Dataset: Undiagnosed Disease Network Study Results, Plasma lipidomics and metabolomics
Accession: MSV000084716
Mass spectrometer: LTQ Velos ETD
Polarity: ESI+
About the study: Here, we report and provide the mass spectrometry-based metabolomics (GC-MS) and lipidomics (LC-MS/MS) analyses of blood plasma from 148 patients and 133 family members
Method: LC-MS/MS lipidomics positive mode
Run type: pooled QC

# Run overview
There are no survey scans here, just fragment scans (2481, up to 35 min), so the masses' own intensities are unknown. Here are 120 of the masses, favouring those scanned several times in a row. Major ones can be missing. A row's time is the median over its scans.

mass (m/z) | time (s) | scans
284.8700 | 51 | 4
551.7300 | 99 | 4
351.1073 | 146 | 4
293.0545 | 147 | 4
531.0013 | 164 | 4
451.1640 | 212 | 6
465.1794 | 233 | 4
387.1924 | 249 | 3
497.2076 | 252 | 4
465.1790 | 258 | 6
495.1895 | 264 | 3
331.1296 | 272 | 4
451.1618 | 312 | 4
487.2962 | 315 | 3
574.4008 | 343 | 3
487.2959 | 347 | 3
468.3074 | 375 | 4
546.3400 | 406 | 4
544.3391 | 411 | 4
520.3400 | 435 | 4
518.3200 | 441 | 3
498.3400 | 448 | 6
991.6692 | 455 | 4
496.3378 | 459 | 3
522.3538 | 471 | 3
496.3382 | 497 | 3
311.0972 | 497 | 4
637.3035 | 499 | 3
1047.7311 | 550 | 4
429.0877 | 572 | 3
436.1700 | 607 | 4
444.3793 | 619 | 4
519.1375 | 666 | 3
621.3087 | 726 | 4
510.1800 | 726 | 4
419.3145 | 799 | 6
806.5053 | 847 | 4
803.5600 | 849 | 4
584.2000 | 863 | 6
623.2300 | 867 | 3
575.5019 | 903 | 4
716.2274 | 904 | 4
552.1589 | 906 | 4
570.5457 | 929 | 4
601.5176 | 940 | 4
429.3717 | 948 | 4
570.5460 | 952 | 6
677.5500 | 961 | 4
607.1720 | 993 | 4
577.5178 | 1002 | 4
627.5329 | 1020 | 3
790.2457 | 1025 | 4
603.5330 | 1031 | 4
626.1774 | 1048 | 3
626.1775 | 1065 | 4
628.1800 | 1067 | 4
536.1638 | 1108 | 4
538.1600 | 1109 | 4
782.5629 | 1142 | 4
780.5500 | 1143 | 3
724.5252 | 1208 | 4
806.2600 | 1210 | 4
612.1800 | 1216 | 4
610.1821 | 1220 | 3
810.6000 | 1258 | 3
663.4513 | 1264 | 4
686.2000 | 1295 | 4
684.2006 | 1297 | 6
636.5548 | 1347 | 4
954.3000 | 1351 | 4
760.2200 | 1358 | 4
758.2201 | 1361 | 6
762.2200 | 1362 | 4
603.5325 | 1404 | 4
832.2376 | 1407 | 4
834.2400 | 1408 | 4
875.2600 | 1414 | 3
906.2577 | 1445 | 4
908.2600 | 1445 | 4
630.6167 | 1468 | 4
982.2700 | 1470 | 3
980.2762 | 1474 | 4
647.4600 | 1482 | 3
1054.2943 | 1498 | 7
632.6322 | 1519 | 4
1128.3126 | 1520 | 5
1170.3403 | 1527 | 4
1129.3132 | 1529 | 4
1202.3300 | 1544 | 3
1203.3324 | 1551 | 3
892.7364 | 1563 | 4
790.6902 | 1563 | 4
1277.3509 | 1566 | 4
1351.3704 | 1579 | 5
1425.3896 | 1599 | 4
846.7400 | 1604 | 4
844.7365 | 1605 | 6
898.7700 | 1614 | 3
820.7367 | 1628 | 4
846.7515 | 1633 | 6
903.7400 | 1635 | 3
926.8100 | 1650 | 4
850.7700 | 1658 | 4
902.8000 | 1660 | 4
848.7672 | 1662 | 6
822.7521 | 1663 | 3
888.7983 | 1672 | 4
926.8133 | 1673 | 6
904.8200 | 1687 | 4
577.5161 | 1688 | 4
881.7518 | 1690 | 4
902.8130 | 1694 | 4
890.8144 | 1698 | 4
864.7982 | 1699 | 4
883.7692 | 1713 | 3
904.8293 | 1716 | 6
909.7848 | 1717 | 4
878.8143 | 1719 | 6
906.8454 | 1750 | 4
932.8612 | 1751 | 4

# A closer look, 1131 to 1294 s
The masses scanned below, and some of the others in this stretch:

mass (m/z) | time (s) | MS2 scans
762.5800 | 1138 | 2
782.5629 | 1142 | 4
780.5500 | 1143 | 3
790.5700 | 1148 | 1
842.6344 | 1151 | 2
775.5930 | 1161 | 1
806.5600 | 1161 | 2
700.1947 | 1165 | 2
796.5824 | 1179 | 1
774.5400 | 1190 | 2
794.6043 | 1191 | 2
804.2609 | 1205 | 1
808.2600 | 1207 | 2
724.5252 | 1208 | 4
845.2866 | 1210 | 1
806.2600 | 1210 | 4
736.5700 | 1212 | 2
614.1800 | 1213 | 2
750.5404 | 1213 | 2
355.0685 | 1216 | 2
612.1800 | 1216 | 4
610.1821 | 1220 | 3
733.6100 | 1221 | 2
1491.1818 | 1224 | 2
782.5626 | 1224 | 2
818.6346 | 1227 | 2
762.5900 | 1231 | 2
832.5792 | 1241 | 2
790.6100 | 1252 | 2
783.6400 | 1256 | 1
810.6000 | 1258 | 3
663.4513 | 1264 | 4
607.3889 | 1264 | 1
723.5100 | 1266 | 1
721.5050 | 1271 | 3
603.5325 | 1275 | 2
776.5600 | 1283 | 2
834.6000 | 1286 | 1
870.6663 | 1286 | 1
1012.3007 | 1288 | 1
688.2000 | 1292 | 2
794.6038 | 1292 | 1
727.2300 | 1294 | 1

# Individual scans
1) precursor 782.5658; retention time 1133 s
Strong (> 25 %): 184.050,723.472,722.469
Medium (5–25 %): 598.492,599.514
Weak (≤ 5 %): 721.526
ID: Ion formula probably C44H81NO8P+. Confidence 0.61.
Peak assignments:
  599.514 C36H72O4P+

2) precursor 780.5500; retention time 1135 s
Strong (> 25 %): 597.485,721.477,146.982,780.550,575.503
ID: Ion C42H80NNaO8P+, likely [M+Na]+ of C42H80NO8P; structure open. Confidence 0.83. Likely class: Glycerophospholipids.
Peak assignments:
  780.550 C42H80NNaO8P+ precursor
  721.477 C39H71NaO8P+ loss of C3H9N
  575.503 C37H67O4+
  146.982 C2H5NaO4P+

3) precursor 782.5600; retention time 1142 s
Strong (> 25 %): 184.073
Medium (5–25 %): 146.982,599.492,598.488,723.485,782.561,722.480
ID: Ion formula probably C42H82NNaO8P+. Confidence 0.64. Likely class: Glycerophospholipids.
Peak assignments:
  782.561 C42H82NNaO8P+ precursor
  146.982 C2H5NaO4P+

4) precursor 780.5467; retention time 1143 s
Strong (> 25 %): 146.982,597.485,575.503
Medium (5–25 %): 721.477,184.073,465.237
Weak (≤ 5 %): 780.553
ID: Ion C42H80NNaO8P+, likely [M+Na]+ of C42H80NO8P; structure open. Confidence 0.83. Likely class: Glycerophospholipids.
Peak assignments:
  780.553 C42H80NNaO8P+ precursor
  721.477 C39H71NaO8P+ loss of C3H9N
  575.503 C37H67O4+
  465.237 C23H39NaO6P+
  146.982 C2H5NaO4P+

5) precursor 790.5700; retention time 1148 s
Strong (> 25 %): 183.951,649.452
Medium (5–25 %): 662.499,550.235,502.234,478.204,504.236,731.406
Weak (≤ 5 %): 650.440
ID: Ion formula probably C46H81NO7P+. This scan alone may not settle the call. Much of the strong signal is not assigned to this ion.

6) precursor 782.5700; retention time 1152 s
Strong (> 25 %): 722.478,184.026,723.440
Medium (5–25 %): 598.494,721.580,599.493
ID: Ion formula probably C44H81NO8P+. Much of the strong signal is not assigned to this ion.

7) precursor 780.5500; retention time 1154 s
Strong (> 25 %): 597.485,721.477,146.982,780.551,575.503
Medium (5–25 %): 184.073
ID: Ion C42H80NNaO8P+, likely [M+Na]+ of C42H80NO8P; structure open. Confidence 0.83. Likely class: Glycerophospholipids.
Peak assignments:
  780.551 C42H80NNaO8P+ precursor
  721.477 C39H71NaO8P+ loss of C3H9N
  575.503 C37H67O4+
  146.982 C2H5NaO4P+

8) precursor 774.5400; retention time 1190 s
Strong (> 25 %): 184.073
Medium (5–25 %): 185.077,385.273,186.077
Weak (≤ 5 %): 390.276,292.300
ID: Ion formula C45H77NO7P+; adduct and structure open. Confidence 0.99. Likely class: Glycerophospholipids.
Peak assignments:
  390.276 C20H41NO4P+
  385.273 C25H37O3+
  292.300 C20H38N+
  184.073 C5H15NO4P+

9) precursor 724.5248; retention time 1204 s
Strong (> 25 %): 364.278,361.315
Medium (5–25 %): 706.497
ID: Ion formula probably C41H75NO7P+. This scan alone may not settle the call.

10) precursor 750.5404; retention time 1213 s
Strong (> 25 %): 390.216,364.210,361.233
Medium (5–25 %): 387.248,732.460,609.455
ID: Ion formula probably C43H77NO7P+. This scan alone may not settle the call.

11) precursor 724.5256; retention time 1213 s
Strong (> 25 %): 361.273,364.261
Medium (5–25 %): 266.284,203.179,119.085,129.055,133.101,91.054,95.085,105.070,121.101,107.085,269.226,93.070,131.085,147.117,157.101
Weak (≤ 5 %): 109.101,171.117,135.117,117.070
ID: Ion formula C41H75NO7P+; adduct and structure open. Confidence 1.00. Likely class: Glycerophospholipids.
Peak assignments:
  364.261 C18H39NO4P+
  361.273 C23H37O3+
  269.226 C20H29+
  266.284 C18H36N+
  203.179 C15H23+
  171.117 C13H15+
  157.101 C12H13+
  147.117 C11H15+
  135.117 C10H15+
  133.101 C10H13+
  131.085 C10H11+
  129.055 C6H9O3+
  121.101 C9H13+
  119.085 C9H11+
  117.070 C9H9+
  109.101 C8H13+
  107.085 C8H11+
  105.070 C8H9+
  95.085 C7H11+
  93.070 C7H9+
  91.054 C7H7+

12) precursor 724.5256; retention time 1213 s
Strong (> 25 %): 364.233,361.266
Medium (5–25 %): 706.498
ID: Ion formula probably C41H75NO7P+.

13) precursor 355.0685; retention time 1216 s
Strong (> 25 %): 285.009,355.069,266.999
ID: Likely siloxane background ion. Confidence 0.95.

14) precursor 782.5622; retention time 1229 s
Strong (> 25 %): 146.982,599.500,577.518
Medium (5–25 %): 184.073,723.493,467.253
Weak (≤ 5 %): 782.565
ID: [M+Na]+ of PC 34:1, C42H82NO8P. Confidence 0.97.
Peak assignments:
  782.565 C42H82NNaO8P+ precursor
  723.493 C39H73NaO8P+ loss of C3H9N
  467.253 C23H41NaO6P+
  146.982 C2H5NaO4P+

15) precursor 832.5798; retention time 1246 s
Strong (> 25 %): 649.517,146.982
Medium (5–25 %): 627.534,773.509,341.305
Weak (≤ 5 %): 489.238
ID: A weak lead: PC 38:4, C46H84NO8P, [M+Na]+. Confidence 0.50.
Peak assignments:
  773.509 C43H75NaO8P+ loss of C3H9N
  489.238 C25H39NaO6P+
  341.305 C21H41O3+
  146.982 C2H5NaO4P+

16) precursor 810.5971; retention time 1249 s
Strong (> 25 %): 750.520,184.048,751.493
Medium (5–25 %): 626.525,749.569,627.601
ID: Ion C46H85NO8P+, likely [M+H]+ of C46H84NO8P; structure open. Confidence 0.92. Likely class: Glycerophospholipids.
Peak assignments:
  750.520 C43H75O8P+•
  749.569 C44H80NO6P+•
  626.525 C37H73NO4P+

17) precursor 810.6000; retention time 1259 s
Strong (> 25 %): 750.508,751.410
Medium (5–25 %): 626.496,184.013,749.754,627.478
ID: Ion formula probably C46H85NO8P+. This scan alone may not settle the call. Much of the strong signal is not assigned to this ion.

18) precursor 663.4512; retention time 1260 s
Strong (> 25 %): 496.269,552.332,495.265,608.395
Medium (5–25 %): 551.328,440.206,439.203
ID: [M+H]+ of C42H63O4P, probably Tris(2,4-di-tert-butylphenyl)phosphate, CC(C)(C)c1ccc(OP(=O)(Oc2ccc(C(C)(C)C)cc2C(C)(C)C)Oc2ccc(C(C)(C)C)cc2C(C)(C)C)c(C(C)(C)C)c1.

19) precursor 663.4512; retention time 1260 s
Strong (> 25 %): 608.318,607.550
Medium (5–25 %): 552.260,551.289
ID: Ion formula C42H64O4P+; adduct and structure open. This scan alone may not settle the call. Much of the strong signal is not assigned to this ion.

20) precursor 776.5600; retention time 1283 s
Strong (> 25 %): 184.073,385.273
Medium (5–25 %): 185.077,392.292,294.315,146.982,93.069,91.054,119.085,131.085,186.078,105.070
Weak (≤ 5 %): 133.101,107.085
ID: Ion formula C45H79NO7P+; adduct and structure open. Confidence 0.99. Likely class: Glycerophospholipids.
Peak assignments:
  392.292 C20H43NO4P+
  385.273 C25H37O3+
  294.315 C20H40N+
  184.073 C5H15NO4P+
  133.101 C10H13+
  131.085 C10H11+
  119.085 C9H11+
  107.085 C8H11+
  105.070 C8H9+
  93.069 C7H9+
  91.054 C7H7+

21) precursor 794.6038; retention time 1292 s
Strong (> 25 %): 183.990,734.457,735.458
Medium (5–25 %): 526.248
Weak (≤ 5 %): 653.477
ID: Ion formula probably C46H85NO7P+. Much of the strong signal is not assigned to this ion.

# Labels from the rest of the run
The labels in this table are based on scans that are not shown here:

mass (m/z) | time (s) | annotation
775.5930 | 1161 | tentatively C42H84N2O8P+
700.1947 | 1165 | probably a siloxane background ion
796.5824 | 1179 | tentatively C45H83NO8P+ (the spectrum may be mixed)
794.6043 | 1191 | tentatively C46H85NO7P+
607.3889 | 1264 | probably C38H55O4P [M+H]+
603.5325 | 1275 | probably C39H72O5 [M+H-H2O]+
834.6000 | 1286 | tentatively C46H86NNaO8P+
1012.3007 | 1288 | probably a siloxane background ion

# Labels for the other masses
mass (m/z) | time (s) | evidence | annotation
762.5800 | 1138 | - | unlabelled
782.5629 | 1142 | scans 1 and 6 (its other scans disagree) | tentatively C44H81NO8P+
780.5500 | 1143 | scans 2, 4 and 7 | probably C42H80NO8P [M+Na]+
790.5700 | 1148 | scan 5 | tentatively C46H81NO7P+ (the spectrum may be mixed)
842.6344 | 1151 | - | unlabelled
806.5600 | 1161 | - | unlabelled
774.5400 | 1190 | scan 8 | C45H77NO7P+
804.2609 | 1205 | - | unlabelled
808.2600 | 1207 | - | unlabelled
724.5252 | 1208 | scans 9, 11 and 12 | tentatively C41H75NO7P+
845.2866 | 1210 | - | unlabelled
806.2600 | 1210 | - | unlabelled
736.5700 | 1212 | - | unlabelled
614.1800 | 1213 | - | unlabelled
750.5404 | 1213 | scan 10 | tentatively C43H77NO7P+
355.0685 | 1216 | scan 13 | probably a siloxane background ion
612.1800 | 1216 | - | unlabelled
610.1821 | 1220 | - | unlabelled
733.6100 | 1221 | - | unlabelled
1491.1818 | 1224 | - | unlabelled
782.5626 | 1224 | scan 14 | PC 34:1, C42H82NO8P [M+Na]+
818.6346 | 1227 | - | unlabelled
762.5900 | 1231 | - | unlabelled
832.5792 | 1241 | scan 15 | tentatively PC 38:4, C46H84NO8P [M+Na]+
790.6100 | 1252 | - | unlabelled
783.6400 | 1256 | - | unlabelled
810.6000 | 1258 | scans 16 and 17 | probably C46H84NO8P [M+H]+
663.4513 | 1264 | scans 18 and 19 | likely Tris(2,4-di-tert-butylphenyl)phosphate, C42H63O4P [M+H]+, usually a lab contaminant
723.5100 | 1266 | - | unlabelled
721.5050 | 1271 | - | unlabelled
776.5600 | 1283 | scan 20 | C45H79NO7P+
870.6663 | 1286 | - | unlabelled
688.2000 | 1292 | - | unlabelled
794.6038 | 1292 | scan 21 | tentatively C46H85NO7P+ (the spectrum may be mixed)
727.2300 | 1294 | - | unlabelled